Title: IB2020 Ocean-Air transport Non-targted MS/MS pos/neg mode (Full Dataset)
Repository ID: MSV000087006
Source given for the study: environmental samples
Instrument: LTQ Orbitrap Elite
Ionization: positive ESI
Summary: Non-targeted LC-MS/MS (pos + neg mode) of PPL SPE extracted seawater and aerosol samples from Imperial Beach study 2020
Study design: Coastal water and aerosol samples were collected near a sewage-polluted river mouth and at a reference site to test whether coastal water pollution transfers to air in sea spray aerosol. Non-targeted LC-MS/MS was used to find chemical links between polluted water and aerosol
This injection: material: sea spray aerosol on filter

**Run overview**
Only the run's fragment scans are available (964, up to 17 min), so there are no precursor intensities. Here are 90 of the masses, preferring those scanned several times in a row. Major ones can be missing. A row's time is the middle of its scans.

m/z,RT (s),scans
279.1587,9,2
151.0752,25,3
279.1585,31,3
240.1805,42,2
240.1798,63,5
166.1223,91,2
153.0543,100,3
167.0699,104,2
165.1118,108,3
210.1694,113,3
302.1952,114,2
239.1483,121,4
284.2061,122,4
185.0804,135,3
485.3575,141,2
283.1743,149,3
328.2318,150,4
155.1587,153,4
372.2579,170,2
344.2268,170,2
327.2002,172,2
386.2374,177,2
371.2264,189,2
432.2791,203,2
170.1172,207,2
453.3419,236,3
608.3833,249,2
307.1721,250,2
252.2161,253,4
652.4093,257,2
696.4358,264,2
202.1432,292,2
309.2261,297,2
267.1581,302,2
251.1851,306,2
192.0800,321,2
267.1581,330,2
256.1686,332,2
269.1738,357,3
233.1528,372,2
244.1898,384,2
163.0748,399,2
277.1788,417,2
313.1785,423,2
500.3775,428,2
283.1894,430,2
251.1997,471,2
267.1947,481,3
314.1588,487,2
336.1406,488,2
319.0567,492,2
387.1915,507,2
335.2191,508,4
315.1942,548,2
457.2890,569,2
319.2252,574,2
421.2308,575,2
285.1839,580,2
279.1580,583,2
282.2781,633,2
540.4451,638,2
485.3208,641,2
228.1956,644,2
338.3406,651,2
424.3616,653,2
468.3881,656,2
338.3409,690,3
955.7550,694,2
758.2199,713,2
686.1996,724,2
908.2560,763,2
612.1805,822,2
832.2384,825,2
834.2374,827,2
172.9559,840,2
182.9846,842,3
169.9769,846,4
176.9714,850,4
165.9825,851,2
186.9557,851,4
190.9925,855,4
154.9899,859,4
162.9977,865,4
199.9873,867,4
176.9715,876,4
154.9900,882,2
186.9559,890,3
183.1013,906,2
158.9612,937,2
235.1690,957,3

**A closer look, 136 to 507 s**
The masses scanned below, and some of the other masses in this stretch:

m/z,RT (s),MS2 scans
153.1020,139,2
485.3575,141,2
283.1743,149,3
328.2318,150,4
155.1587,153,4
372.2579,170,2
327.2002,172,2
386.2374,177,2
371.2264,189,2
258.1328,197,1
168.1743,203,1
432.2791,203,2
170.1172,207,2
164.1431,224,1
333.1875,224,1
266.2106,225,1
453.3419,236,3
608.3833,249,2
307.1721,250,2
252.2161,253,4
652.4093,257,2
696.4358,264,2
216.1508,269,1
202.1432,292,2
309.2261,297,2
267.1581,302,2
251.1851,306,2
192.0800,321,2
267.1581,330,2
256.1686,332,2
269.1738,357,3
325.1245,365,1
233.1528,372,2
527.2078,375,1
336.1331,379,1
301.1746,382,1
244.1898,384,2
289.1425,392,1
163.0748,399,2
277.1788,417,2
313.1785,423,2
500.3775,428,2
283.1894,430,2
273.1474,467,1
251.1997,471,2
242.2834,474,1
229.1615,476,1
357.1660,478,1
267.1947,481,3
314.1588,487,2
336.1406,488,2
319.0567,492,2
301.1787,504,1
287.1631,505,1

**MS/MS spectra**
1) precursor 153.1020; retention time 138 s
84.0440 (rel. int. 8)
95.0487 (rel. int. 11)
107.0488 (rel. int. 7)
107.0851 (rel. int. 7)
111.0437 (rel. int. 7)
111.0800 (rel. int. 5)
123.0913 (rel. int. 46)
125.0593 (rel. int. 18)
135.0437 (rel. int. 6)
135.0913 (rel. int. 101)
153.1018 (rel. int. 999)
Ion C8H13N2O+, likely [M+H]+ of C8H12N2O; structure open. Estimated probability 0.72.
Assigned peaks: 153.1018 = precursor; 135.0913 = C8H11N2+; 123.0913 = C7H11N2+; 111.0800 = C7H11O+; 107.0488 = C7H7O+; 95.0487 = C6H7O+; 84.0440 = C4H6NO+

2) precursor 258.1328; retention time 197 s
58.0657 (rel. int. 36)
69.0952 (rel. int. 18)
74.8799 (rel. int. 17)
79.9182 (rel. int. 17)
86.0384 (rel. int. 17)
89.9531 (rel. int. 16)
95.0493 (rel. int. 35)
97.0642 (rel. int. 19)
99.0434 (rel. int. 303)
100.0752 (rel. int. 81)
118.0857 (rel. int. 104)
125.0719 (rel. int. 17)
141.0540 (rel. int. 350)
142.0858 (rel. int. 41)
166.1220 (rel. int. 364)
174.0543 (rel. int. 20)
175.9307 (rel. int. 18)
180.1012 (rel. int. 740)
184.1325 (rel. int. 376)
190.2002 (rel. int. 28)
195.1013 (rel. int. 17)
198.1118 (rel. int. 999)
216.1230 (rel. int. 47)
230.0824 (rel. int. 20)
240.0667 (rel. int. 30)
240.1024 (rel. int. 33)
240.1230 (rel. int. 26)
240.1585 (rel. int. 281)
Ion C12H20NO5+, likely [M+H]+ of C12H19NO5; structure open. Estimated probability 0.74.
Assigned peaks: 216.1230 = C10H18NO4+; 198.1118 = C10H16NO3+; 184.1325 = C10H18NO2+; 180.1012 = C10H14NO2+; 166.1220 = C10H16NO+; 142.0858 = C7H12NO2+; 141.0540 = C7H9O3+; 118.0857 = C5H12NO2+; 100.0752 = C5H10NO+; 99.0434 = C5H7O2+

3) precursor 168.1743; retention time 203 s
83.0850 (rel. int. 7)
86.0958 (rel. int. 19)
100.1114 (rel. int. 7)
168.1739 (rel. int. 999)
Ion C11H22N+, likely [M+H]+ of C11H21N; structure open. Estimated probability 0.91.
Assigned peaks: 168.1739 = precursor; 100.1114 = C6H14N+; 86.0958 = C5H12N+; 83.0850 = C6H11+
Chance of each structure for C11H21N [M+H]+: 0.37 1-Cyclohexylpiperidine, C1CCC(N2CCCCC2)CC1; 0.63 other

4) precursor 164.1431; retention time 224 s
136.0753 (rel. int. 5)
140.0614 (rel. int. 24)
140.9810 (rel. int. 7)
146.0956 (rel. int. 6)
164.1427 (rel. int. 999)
Best ion formula, uncertain: C11H18N+.

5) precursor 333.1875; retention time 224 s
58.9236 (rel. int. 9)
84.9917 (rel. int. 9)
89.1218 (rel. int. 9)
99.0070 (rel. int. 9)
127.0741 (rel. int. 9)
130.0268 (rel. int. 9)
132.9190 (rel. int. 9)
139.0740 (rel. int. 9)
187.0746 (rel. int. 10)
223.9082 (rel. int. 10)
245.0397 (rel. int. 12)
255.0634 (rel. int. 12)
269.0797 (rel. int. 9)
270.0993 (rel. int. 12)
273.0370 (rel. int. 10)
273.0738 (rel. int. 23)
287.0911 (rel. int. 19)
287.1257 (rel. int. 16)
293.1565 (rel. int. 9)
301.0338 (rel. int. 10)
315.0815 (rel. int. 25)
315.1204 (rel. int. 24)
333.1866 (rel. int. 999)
Best ion formula, uncertain: C14H30NaO7+. This ion alone may not settle the call.

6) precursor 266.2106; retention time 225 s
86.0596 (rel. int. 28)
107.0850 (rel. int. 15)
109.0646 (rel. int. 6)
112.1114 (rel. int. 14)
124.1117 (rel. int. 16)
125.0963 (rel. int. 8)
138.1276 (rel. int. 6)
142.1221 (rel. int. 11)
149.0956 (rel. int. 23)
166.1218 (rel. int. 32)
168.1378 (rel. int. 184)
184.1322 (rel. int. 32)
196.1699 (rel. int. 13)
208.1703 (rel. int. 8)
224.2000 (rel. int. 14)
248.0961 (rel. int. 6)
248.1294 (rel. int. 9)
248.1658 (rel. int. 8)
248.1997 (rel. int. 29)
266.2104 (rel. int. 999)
Best ion formula, uncertain: C16H28NO2+. Estimated probability 0.86.
Assigned peaks: 266.2104 = precursor; 248.1997 = C16H26NO+; 224.2000 = C14H26NO+; 184.1322 = C10H18NO2+; 168.1378 = C10H18NO+; 166.1218 = C10H16NO+; 149.0956 = C10H13O+; 142.1221 = C8H16NO+; 125.0963 = C8H13O+; 124.1117 = C8H14N+; 112.1114 = C7H14N+; 107.0850 = C8H11+; 86.0596 = C4H8NO+

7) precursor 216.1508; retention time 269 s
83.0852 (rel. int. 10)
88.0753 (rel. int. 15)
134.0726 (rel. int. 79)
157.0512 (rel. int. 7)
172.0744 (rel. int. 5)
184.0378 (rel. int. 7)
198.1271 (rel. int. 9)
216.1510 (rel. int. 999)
Best ion formula, uncertain: C12H23ClN+. Estimated probability 0.51.
Assigned peaks: 216.1510 = precursor; 134.0726 = C6H13ClN+; 83.0852 = C6H11+
Chance of each structure for C12H22ClN [M+H]+: 0.12 2-(chloromethyl)-1-cyclohexylpiperidine, ClCC1CCCCN1C1CCCCC1; 0.88 other

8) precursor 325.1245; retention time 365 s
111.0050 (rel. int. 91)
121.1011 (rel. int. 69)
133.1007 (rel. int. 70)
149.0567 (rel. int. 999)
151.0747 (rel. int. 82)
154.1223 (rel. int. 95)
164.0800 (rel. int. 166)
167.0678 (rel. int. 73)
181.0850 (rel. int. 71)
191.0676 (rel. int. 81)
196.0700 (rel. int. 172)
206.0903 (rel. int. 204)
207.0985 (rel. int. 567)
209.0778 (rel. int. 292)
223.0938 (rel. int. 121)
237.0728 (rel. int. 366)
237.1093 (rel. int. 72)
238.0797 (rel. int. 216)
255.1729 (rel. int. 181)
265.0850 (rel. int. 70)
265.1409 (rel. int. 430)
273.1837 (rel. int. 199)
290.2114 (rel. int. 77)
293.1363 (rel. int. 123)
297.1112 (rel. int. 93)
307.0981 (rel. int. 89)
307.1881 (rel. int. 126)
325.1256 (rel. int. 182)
Small ions: 151.0747 C9H11O2+, 133.1007 C10H13+, 121.1011 C9H13+.

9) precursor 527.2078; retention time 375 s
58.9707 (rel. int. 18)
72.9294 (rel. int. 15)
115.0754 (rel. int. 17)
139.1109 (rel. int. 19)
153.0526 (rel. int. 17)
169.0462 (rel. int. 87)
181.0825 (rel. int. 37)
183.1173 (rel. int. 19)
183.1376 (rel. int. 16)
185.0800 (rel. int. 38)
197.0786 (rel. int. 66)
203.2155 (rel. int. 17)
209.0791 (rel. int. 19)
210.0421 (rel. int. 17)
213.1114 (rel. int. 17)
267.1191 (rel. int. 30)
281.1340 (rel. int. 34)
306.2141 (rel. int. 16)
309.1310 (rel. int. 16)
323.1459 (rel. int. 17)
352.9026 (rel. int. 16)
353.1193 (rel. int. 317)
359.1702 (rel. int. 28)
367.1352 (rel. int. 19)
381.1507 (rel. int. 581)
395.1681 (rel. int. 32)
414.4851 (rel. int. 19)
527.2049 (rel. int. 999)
Ion C23H36NaO12+, likely [M+Na]+ of C23H36O12; structure open. Estimated probability 0.90.
Assigned peaks: 527.2049 = precursor; 395.1681 = C20H27O8+; 381.1507 = C17H26NaO8+; 353.1193 = C15H22NaO8+; 281.1340 = C13H22NaO5+; 267.1191 = C12H20NaO5+; 185.0800 = C9H13O4+; 181.0825 = C8H14NaO3+; 169.0462 = C6H10NaO4+

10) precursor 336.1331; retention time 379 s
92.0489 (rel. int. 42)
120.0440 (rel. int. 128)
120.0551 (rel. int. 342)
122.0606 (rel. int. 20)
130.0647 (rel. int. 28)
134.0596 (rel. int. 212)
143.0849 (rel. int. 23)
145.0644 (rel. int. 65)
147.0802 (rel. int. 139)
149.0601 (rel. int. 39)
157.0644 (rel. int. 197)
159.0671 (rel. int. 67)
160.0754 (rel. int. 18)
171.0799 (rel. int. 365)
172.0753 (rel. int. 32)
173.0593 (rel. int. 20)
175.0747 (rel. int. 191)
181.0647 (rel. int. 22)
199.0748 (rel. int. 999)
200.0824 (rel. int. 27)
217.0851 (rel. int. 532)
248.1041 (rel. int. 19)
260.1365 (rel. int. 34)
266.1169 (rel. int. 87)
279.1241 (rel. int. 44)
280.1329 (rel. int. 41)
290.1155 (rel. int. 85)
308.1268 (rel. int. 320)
Ion C19H18N3O3+, likely [M+H]+ of C19H17N3O3; structure open. Estimated probability 0.79.
Assigned peaks: 280.1329 = C18H18NO2+; 266.1169 = C17H16NO2+; 217.0851 = C13H13O3+; 199.0748 = C13H11O2+; 175.0747 = C11H11O2+; 171.0799 = C12H11O+; 157.0644 = C11H9O+; 147.0802 = C10H11O+; 145.0644 = C10H9O+; 134.0596 = C8H8NO+; 120.0551 = C6H6N3+; 120.0440 = C7H6NO+; 92.0489 = C6H6N+

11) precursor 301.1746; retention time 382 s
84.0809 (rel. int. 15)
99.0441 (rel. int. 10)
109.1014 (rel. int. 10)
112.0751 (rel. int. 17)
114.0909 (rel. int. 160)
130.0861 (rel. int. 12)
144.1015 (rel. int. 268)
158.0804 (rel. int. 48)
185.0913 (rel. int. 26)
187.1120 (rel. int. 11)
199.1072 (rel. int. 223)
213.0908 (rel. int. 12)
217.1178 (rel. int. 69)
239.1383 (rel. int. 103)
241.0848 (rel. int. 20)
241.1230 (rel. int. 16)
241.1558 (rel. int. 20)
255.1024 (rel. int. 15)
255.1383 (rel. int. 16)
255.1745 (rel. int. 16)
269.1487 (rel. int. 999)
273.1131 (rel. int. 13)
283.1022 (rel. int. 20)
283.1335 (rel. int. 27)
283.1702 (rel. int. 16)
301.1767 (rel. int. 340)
The ion is C14H25N2O5+. Estimated probability 0.99.
Assigned peaks: 301.1767 = precursor; 269.1487 = C13H21N2O4+; 239.1383 = C12H19N2O3+; 217.1178 = C9H17N2O4+; 199.1072 = C9H15N2O3+; 158.0804 = C7H12NO3+; 144.1015 = C7H14NO2+; 114.0909 = C6H12NO+

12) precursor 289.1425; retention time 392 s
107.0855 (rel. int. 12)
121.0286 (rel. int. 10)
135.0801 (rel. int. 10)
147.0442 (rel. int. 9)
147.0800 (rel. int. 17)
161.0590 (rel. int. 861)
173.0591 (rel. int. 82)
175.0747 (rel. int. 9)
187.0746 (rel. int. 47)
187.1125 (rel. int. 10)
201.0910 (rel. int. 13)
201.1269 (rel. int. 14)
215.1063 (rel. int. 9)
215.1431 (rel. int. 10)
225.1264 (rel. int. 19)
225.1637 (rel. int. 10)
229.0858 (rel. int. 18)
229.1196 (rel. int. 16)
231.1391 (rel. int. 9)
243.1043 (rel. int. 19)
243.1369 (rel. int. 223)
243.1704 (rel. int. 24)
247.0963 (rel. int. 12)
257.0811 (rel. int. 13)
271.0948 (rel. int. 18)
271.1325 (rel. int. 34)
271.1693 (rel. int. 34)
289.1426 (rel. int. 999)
Ion C17H21O4+, likely [M+H]+ of C17H20O4; structure open. Estimated probability 0.71.
Assigned peaks: 289.1426 = precursor; 243.1369 = C16H19O2+; 187.0746 = C12H11O2+; 173.0591 = C11H9O2+; 161.0590 = C10H9O2+
Chance of each structure for C17H20O4 [M+H]+: 0.49 CC1(C(=O)O)CCCC2(C)c3ccc(O)cc3C(=O)CC12; 0.51 other

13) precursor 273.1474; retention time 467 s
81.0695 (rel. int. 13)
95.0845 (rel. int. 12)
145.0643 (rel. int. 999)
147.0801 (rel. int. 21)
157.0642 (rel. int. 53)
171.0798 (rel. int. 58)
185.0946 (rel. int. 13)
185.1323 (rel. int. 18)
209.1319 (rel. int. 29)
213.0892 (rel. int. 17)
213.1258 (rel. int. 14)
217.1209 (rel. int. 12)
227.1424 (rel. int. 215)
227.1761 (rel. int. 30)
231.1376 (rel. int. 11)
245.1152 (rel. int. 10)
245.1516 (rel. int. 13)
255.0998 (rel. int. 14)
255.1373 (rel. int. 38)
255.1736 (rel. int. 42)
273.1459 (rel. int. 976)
The ion is C17H21O3+. Estimated probability 1.00. Class: Prenol lipids.
Assigned peaks: 273.1459 = precursor; 227.1424 = C16H19O+; 171.0798 = C12H11O+; 157.0642 = C11H9O+; 145.0643 = C10H9O+

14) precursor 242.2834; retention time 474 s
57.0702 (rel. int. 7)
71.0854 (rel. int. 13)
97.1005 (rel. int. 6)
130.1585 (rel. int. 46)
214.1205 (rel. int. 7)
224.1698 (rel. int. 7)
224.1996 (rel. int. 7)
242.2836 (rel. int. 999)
The ion is C16H36N+. Estimated probability 1.00. Class: Organonitrogen compounds.
Assigned peaks: 242.2836 = precursor; 130.1585 = C8H20N+; 97.1005 = C7H13+; 71.0854 = C5H11+; 57.0702 = C4H9+

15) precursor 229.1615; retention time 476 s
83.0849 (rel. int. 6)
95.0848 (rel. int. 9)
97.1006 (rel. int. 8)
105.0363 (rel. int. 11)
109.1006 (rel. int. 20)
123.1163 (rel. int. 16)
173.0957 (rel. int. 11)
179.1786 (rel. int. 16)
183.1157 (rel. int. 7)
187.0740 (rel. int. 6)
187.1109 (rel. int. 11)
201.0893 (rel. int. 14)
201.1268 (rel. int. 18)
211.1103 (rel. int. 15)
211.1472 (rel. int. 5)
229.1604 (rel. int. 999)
Best ion formula, uncertain: C13H25OS+. The call may need more than this one scan.

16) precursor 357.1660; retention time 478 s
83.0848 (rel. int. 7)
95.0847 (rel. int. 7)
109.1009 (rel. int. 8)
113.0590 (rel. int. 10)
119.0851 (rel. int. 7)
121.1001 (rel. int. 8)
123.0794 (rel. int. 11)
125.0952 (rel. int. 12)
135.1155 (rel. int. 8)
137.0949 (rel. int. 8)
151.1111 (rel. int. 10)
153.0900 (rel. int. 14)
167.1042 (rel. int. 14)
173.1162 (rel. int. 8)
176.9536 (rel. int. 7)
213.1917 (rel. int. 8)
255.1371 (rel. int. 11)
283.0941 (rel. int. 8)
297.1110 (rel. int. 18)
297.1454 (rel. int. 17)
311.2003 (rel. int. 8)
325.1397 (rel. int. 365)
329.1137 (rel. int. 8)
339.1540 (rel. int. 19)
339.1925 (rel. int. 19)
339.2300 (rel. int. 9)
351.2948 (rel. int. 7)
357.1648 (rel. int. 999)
Ion C19H26NaO5+, likely [M+Na]+ of C19H26O5; structure open. Estimated probability 0.93.
Assigned peaks: 357.1648 = precursor; 339.1540 = C19H24NaO4+; 325.1397 = C18H22NaO4+; 297.1454 = C17H22NaO3+

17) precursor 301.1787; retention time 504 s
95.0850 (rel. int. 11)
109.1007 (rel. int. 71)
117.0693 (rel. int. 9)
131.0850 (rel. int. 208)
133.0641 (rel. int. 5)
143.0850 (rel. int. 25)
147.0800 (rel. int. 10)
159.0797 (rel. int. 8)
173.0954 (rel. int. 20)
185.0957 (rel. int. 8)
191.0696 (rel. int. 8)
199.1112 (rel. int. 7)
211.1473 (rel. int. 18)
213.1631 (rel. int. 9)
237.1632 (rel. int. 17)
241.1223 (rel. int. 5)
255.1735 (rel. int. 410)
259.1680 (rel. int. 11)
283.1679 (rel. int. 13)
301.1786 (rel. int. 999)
The ion is C19H25O3+. Estimated probability 1.00.
Assigned peaks: 301.1786 = precursor; 255.1735 = C18H23O+; 237.1632 = C18H21+; 211.1473 = C16H19+; 173.0954 = C12H13O+; 143.0850 = C11H11+; 131.0850 = C10H11+; 109.1007 = C8H13+

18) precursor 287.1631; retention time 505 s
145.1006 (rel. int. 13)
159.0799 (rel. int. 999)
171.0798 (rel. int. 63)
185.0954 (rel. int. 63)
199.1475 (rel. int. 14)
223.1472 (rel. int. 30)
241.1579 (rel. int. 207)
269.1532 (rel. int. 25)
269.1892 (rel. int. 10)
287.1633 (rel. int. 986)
The ion is C18H23O3+. Estimated probability 1.00. Class: Prenol lipids.
Assigned peaks: 287.1633 = precursor; 241.1579 = C17H21O+; 185.0954 = C13H13O+; 171.0798 = C12H11O+; 159.0799 = C11H11O+

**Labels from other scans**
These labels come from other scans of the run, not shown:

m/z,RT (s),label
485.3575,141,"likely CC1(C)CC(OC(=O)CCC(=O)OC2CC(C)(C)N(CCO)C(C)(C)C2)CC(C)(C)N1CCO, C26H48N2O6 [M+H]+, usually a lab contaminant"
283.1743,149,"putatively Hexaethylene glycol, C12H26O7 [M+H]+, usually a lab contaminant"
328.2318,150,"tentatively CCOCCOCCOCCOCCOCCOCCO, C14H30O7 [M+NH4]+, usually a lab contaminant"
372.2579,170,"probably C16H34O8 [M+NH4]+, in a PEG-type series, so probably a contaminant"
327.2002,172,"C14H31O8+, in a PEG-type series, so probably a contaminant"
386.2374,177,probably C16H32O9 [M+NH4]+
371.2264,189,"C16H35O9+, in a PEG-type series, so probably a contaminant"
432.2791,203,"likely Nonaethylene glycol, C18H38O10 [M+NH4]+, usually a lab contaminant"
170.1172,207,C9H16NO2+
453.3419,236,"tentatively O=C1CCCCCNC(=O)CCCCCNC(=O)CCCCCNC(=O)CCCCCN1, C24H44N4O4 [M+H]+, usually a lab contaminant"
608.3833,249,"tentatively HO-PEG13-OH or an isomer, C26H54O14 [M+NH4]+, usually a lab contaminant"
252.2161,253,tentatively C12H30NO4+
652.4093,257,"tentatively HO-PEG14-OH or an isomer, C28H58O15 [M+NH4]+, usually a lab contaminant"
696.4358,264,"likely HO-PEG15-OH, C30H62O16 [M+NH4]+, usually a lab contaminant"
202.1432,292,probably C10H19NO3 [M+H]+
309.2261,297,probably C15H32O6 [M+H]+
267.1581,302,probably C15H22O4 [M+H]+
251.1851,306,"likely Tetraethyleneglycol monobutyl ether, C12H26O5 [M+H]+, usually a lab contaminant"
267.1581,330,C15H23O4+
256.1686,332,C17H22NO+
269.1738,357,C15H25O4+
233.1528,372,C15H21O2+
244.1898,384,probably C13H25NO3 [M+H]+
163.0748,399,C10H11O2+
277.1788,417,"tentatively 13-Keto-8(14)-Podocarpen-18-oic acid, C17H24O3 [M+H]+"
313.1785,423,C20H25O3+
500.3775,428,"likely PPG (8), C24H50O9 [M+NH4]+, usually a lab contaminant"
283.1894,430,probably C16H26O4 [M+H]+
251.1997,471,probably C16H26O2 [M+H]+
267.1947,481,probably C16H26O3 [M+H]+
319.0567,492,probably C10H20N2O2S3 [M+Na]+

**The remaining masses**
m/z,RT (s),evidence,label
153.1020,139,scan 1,probably C8H12N2O [M+H]+
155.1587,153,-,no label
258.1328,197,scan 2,probably C12H19NO5 [M+H]+
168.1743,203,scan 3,probably C11H21N [M+H]+
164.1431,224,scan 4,tentatively C11H18N+
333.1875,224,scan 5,tentatively C14H30NaO7+
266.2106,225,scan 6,tentatively C16H28NO2+
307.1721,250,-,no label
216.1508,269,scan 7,tentatively C12H23ClN+
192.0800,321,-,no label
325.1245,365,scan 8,no label
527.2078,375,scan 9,probably C23H36O12 [M+Na]+
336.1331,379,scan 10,probably C19H17N3O3 [M+H]+
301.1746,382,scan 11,C14H25N2O5+
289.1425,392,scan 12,probably C17H20O4 [M+H]+
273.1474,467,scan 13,C17H21O3+
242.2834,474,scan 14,C16H36N+
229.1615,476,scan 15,tentatively C13H25OS+
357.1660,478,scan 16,probably C19H26O5 [M+Na]+
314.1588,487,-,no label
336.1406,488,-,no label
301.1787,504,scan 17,C19H25O3+
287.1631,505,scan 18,C18H23O3+